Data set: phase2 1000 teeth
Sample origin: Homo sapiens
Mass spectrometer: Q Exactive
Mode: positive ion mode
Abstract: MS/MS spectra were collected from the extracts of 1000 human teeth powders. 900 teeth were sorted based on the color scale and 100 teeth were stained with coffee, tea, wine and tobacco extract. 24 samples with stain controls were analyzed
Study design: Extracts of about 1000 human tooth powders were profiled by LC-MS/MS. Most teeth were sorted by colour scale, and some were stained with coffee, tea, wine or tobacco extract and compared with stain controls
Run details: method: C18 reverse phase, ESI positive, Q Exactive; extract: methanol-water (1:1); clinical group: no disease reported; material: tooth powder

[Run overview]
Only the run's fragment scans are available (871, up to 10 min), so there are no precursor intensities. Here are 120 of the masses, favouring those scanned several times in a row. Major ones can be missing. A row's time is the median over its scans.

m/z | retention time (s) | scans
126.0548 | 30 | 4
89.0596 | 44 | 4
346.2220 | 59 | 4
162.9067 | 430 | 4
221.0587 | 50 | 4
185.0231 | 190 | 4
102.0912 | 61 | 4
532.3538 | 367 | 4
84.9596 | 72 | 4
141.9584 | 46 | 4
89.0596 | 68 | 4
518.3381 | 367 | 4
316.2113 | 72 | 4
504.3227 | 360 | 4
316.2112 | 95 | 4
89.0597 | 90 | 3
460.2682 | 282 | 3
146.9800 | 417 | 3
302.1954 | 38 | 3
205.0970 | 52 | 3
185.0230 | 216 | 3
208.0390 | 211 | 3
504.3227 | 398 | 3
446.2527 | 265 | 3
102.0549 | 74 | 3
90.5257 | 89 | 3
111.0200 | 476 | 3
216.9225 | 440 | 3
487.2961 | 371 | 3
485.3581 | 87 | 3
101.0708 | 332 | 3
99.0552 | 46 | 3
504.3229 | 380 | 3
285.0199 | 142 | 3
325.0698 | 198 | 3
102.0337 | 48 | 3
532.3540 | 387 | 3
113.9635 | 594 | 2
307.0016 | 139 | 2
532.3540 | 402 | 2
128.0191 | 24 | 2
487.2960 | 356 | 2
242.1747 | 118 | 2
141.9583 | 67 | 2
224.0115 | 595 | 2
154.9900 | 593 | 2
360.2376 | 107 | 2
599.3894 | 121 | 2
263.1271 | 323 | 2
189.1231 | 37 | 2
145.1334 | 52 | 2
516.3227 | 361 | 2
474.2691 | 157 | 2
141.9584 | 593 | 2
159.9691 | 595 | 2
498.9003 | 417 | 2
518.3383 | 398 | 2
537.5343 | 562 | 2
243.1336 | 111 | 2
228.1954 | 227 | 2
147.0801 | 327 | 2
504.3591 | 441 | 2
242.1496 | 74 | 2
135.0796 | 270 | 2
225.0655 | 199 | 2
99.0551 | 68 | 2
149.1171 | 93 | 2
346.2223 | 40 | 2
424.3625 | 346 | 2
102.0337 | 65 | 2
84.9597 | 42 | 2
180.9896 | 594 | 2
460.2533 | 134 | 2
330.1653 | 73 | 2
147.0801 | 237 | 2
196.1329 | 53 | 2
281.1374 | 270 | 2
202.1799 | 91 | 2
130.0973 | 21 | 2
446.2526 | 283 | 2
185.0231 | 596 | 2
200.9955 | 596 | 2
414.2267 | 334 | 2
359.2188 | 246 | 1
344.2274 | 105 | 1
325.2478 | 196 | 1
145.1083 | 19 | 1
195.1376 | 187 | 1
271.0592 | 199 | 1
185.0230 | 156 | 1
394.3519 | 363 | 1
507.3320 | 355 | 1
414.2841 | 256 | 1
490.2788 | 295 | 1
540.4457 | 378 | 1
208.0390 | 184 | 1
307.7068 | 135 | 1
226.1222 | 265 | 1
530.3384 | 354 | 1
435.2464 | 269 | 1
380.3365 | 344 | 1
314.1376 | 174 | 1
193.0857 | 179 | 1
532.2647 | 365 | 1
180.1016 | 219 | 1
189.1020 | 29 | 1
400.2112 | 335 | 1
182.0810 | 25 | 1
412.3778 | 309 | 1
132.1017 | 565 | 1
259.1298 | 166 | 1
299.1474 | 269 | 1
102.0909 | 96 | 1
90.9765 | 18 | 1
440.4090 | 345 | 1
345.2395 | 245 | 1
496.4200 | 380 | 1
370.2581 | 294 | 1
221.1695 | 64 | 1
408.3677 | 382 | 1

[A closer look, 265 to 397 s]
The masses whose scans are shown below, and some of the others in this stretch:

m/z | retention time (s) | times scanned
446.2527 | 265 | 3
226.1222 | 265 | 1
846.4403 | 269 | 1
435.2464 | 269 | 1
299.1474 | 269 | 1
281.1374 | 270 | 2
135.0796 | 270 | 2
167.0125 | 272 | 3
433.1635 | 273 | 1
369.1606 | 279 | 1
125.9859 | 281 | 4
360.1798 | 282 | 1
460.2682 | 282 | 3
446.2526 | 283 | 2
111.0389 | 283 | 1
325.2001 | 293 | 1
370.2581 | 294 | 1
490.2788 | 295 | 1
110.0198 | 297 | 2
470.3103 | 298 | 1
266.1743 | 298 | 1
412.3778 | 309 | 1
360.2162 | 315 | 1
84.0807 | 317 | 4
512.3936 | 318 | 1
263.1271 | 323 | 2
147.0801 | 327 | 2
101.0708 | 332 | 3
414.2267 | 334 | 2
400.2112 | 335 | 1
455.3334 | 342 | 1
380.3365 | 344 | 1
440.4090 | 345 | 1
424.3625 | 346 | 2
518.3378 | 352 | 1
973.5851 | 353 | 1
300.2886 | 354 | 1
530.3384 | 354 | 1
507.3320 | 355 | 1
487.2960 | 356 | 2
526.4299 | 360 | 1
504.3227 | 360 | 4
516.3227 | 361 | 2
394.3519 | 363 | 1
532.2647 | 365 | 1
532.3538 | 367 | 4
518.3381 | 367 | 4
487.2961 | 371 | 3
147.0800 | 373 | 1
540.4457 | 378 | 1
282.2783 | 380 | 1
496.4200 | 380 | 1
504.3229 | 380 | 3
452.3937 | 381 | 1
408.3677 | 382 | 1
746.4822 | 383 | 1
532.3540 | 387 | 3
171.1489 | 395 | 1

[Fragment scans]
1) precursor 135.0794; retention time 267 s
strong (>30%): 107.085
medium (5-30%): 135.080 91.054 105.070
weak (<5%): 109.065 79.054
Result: C9H11O+; most likely C9H10O as [M+H]+. No structure assigned. Confidence 0.88. Class: Benzene and substituted derivatives.
Ranked candidates for C9H10O [M+H]+: 3,4-Dimethylbenzaldehyde, Cc1ccc(C=O)cc1C (15%) | 2,4-Dimethylbenzaldehyde, Cc1ccc(C=O)c(C)c1 (7%) | 3,5-Dimethylbenzaldehyde, Cc1cc(C)cc(C=O)c1 (4%) | not listed (74%)
Assigned peaks: m/z 91.054 C7H7+ | m/z 105.070 C8H9+ | m/z 107.085 C8H11+ | m/z 135.080 C9H11O+ (precursor)

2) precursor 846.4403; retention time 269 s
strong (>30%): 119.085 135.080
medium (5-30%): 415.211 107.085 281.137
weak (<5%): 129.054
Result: [2M+NH4]+ of C24H30O6; a weak lead is Dimethyldibenzylidene sorbitol, Cc1ccc(C2OC3COC(c4ccc(C)c(C)c4)OC3C(C(O)CO)O2)cc1C or something close to it. This ion alone may not settle the call. Confidence 0.50.
Assigned peaks: m/z 107.085 C8H11+ | m/z 119.085 C9H11+ | m/z 135.080 C9H11O+ | m/z 281.137 C15H21O5+ | m/z 415.211 C24H31O6+

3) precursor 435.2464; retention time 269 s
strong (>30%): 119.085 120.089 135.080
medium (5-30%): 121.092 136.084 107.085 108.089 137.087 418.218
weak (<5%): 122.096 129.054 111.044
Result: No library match. No formula scored well. By mass alone: 119.085 C9H11+, 107.085 C8H11+.

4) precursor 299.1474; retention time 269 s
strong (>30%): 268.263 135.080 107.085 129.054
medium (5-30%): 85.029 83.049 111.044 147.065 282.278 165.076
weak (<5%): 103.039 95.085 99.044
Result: C15H23O6+; most likely C15H22O6 as [M+H]+. No structure assigned. Confidence 0.94.
Ranked candidates for C15H22O6 [M+H]+: Cc1ccc(C2OCC(O)C(C(O)C(O)CO)O2)cc1C (11%) | Cc1ccc(C2OC(CO)C(O)C(C(O)CO)O2)cc1C (8%) | Cc1ccc(C2OCC(O)C(C(O)C(O)CO)O2)c(C)c1 (6%) | not listed (75%)
Assigned peaks: m/z 83.049 C5H7O+ | m/z 85.029 C4H5O2+ | m/z 95.085 C7H11+ | m/z 103.039 C4H7O3+ | m/z 107.085 C8H11+ | m/z 111.044 C6H7O2+ | m/z 129.054 C6H9O3+ | m/z 135.080 C9H11O+ | m/z 147.065 C6H11O4+ | m/z 165.076 C6H13O5+

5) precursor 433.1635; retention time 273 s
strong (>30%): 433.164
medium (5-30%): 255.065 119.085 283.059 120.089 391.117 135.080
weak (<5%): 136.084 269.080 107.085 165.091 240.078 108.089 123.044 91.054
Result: C26H25O6+; most likely C26H24O6 as [M+H]+. No structure assigned. Confidence 0.98.
Assigned peaks: m/z 107.085 C8H11+ | m/z 119.085 C9H11+ | m/z 135.080 C9H11O+ | m/z 165.091 C10H13O2+ | m/z 255.065 C15H11O4+ | m/z 269.080 C16H13O4+ | m/z 283.059 C16H11O5+ | m/z 391.117 C23H19O6+ | m/z 433.164 C26H25O6+ (precursor)

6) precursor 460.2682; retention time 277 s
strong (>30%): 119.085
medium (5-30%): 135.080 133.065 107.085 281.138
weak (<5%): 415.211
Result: Tentatively N=C(N)c1ccc(OCCCC2CCN(CCCOc3ccc(C(=N)N)cc3)CC2)cc1 (C25H35N5O2, [M+Na]+). This scan alone may not settle the call. Confidence 0.59.
Ranked candidates for C25H35N5O2 [M+Na]+: N=C(N)c1ccc(OCCCC2CCN(CCCOc3ccc(C(=N)N)cc3)CC2)cc1 (59%) | not listed (41%)
Assigned peaks: m/z 107.085 C8H11+ | m/z 119.085 C9H11+ | m/z 133.065 C9H9O+ | m/z 135.080 C9H11O+ | m/z 415.211 C23H28N4NaO2+

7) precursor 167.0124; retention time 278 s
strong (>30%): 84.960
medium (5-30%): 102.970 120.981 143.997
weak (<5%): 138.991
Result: Likely inorganic or metal-containing ion. Confidence 0.80.

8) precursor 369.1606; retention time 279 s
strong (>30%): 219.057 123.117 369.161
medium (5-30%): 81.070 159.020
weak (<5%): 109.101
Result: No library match. Tentative formulas, best first: C23H26ClO2+ 0.49; C21H22FN2O3+ 0.09. By mass alone: 123.117 C9H15+, 81.070 C6H9+.

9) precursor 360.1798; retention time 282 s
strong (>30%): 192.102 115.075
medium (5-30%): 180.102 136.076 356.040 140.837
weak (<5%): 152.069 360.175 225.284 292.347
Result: Tentative composition C20H26NO5+. Confidence 0.74.
Ranked candidates for C20H25NO5 [M+H]+: COc1cc2c(cc1OC)C(c1cc(OC)c(OC)c(OC)c1)NCC2 (43%) | not listed (57%)
Assigned peaks: m/z 115.075 C6H11O2+ | m/z 136.076 C8H10NO+ | m/z 180.102 C10H14NO2+ | m/z 192.102 C11H14NO2+

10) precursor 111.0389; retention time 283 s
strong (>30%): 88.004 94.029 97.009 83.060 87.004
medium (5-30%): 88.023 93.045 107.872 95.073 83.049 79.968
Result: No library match. No formula scored well.

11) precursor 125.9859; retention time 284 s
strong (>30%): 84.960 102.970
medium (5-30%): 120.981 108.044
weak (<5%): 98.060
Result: Probably not a sample metabolite as such: calcium adduct ion, CaC3H4NO2+. Confidence 0.65.

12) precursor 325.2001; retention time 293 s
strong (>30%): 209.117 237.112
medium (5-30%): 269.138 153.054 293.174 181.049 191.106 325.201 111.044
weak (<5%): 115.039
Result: C18H29O5+; most likely C18H28O5 as [M+H]+. No structure assigned. Confidence 0.84.
Assigned peaks: m/z 111.044 C6H7O2+ | m/z 153.054 C8H9O3+ | m/z 181.049 C9H9O4+ | m/z 191.106 C12H15O2+ | m/z 209.117 C12H17O3+ | m/z 237.112 C13H17O4+ | m/z 269.138 C14H21O5+ | m/z 293.174 C17H25O4+ | m/z 325.201 C18H29O5+ (precursor)

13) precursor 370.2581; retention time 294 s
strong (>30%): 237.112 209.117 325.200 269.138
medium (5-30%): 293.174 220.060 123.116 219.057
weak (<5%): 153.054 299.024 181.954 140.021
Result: Tentative composition C20H36NO5+. Confidence 0.60.
Assigned peaks: m/z 123.116 C9H15+ | m/z 153.054 C8H9O3+ | m/z 209.117 C12H17O3+ | m/z 269.138 C14H21O5+ | m/z 293.174 C17H25O4+ | m/z 325.200 C18H29O5+

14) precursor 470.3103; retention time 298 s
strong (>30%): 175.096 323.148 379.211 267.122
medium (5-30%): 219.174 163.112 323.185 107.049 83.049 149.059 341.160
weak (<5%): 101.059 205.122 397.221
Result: C25H44NO7+; most likely C25H40O7 as [M+NH4]+. No structure assigned. Confidence 0.84.
Ranked candidates for C25H40O7 [M+NH4]+: CCC(=O)OCC(CO)(CO)COC(=O)CCc1cc(C(C)(C)C)c(O)c(C(C)(C)C)c1 (in silico) (20%) | not listed (80%)
Assigned peaks: m/z 83.049 C5H7O+ | m/z 101.059 C5H9O2+ | m/z 107.049 C7H7O+ | m/z 149.059 C9H9O2+ | m/z 163.112 C11H15O+ | m/z 175.096 C8H15O4+ | m/z 219.174 C15H23O+ | m/z 267.122 C14H19O5+ | m/z 323.185 C18H27O5+ | m/z 341.160 C17H25O7+

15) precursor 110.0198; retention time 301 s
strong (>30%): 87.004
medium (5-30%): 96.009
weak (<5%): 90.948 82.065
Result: Likely inorganic or metal-containing ion. Confidence 0.92.

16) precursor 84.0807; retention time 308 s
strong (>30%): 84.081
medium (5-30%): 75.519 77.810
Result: Tentative composition C5H10N+. This scan alone may not settle the call.

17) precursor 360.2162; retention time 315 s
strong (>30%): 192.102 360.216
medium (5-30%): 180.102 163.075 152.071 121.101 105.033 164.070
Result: The ion is C21H30NO4+. Confidence 1.00.
Assigned peaks: m/z 105.033 C7H5O+ | m/z 121.101 C9H13+ | m/z 152.071 C8H10NO2+ | m/z 163.075 C10H11O2+ | m/z 164.070 C9H10NO2+ | m/z 180.102 C10H14NO2+ | m/z 192.102 C11H14NO2+ | m/z 360.216 C21H30NO4+ (precursor)

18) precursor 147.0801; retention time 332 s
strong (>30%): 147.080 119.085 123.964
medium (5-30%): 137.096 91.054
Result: The ion is C10H11O+. Confidence 1.00. Class: Benzene and substituted derivatives.
Assigned peaks: m/z 91.054 C7H7+ | m/z 119.085 C9H11+ | m/z 147.080 C10H11O+ (precursor)

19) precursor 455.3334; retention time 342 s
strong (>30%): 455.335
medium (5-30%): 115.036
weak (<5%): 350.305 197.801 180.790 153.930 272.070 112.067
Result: Tentative composition C24H48NaO6+. Confidence 0.68.
Assigned peaks: m/z 115.036 C3H8NaO3+ | m/z 455.335 C24H48NaO6+ (precursor)

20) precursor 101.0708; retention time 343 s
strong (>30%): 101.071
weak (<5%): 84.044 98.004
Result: C4H9N2O+; most likely C4H8N2O as [M+H]+. No structure assigned. Confidence 0.96.
Ranked candidates for C4H8N2O [M+H]+: 1,3-diazinan-2-one, O=C1NCCCN1 (9%) | 4-methylimidazolidin-2-one, CC1CNC(=O)N1 (4%) | not listed (87%)
Assigned peaks: m/z 84.044 C4H6NO+ | m/z 101.071 C4H9N2O+ (precursor)

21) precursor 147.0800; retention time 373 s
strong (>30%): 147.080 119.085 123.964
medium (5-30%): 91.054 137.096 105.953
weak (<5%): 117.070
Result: The ion is C10H11O+. Confidence 1.00. Class: Benzene and substituted derivatives.
Assigned peaks: m/z 91.054 C7H7+ | m/z 119.085 C9H11+ | m/z 147.080 C10H11O+ (precursor)

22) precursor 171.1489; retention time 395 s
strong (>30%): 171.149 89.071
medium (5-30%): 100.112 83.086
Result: C9H19N2O+; most likely C9H18N2O as [M+H]+. No structure assigned. Confidence 0.98.
Ranked candidates for C9H18N2O [M+H]+: 1-Cyclohexyl-3-ethylurea, CCNC(=O)NC1CCCCC1 (24%) | 2-amino-N-cyclohexylpropanamide, CC(N)C(=O)NC1CCCCC1 (7%) | not listed (69%)
Assigned peaks: m/z 83.086 C6H11+ | m/z 89.071 C3H9N2O+ | m/z 100.112 C6H14N+ | m/z 171.149 C9H19N2O+ (precursor)

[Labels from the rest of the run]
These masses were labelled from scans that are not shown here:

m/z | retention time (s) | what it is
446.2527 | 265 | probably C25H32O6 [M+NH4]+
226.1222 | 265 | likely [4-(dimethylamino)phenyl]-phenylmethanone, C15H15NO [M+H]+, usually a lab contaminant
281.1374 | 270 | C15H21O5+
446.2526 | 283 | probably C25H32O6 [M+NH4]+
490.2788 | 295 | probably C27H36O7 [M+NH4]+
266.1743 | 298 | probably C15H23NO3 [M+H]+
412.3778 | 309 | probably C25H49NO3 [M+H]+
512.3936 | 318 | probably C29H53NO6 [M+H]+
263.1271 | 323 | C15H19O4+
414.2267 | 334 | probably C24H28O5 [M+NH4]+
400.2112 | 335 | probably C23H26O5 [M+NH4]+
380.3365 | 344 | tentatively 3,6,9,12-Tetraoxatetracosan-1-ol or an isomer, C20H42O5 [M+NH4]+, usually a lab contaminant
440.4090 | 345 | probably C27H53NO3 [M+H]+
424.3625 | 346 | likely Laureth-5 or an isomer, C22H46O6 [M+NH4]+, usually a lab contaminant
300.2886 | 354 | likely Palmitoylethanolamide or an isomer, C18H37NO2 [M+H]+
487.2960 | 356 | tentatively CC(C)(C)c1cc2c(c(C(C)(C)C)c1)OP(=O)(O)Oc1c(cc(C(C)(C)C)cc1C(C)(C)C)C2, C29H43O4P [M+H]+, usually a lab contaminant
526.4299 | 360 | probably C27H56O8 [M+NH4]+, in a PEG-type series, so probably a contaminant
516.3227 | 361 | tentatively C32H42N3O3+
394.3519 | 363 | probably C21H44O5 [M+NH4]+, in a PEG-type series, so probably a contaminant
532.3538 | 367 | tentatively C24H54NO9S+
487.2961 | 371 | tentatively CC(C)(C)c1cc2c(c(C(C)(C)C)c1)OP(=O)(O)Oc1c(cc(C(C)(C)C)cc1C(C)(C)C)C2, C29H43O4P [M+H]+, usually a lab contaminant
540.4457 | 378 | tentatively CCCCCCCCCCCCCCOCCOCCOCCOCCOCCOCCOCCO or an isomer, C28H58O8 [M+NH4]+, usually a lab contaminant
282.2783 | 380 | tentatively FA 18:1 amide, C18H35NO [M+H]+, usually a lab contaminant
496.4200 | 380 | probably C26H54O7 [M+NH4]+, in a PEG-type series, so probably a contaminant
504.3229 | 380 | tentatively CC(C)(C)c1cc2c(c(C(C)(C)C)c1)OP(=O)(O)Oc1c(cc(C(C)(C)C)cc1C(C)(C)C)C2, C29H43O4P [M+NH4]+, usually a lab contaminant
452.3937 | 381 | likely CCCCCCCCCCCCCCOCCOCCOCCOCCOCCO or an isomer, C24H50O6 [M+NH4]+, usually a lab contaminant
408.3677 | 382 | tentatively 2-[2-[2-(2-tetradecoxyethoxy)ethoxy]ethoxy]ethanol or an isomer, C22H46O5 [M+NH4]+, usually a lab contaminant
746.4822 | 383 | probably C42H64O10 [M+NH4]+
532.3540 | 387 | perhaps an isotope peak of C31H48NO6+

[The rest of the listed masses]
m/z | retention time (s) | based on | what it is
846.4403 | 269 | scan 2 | tentatively Dimethyldibenzylidene sorbitol or an isomer, C24H30O6 [2M+NH4]+
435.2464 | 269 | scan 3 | unknown
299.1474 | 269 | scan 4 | probably C15H22O6 [M+H]+
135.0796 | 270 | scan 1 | probably C9H10O [M+H]+
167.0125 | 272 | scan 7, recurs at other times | probably an inorganic or metal-containing ion (perhaps background, or a peak's tail)
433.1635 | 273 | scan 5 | probably C26H24O6 [M+H]+
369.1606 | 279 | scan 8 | unknown
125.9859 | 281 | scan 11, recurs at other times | probably a calcium adduct ion (perhaps background, or a peak's tail)
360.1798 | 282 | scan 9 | tentatively C20H26NO5+
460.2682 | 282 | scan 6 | tentatively N=C(N)c1ccc(OCCCC2CCN(CCCOc3ccc(C(=N)N)cc3)CC2)cc1, C25H35N5O2 [M+Na]+
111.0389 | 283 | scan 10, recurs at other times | unknown (perhaps background, or a peak's tail)
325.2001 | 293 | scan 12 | probably C18H28O5 [M+H]+
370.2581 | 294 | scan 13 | tentatively C20H36NO5+
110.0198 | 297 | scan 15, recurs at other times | probably an inorganic or metal-containing ion (perhaps background, or a peak's tail)
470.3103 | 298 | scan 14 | probably C25H40O7 [M+NH4]+
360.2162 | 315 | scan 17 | C21H30NO4+
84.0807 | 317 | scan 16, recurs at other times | tentatively C5H10N+ (perhaps background, or a peak's tail)
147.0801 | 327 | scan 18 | C10H11O+
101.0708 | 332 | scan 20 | probably C4H8N2O [M+H]+
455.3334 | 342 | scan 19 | tentatively C24H48NaO6+
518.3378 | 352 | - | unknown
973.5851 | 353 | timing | probably [2M+H]+ of the molecule that gives 487.2960 (C29H43O4P), usually a lab contaminant
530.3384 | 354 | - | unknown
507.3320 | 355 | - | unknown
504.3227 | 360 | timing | probably [M+NH4]+ of the molecule that gives 487.2960 (C29H43O4P), usually a lab contaminant
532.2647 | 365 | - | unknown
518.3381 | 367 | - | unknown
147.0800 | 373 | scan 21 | C10H11O+
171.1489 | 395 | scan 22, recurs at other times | probably C9H18N2O [M+H]+ (perhaps background, or a peak's tail)

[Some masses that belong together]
- At 356 s, 3 masses probably come from one molecule, tentatively CC(C)(C)c1cc2c(c(C(C)(C)C)c1)OP(=O)(O)Oc1c(cc(C(C)(C)C)cc1C(C)(C)C)C2 (C29H43O4P), usually a lab contaminant: 487.2960 [M+H]+, 504.3227 [M+NH4]+ and 973.5851 [2M+H]+.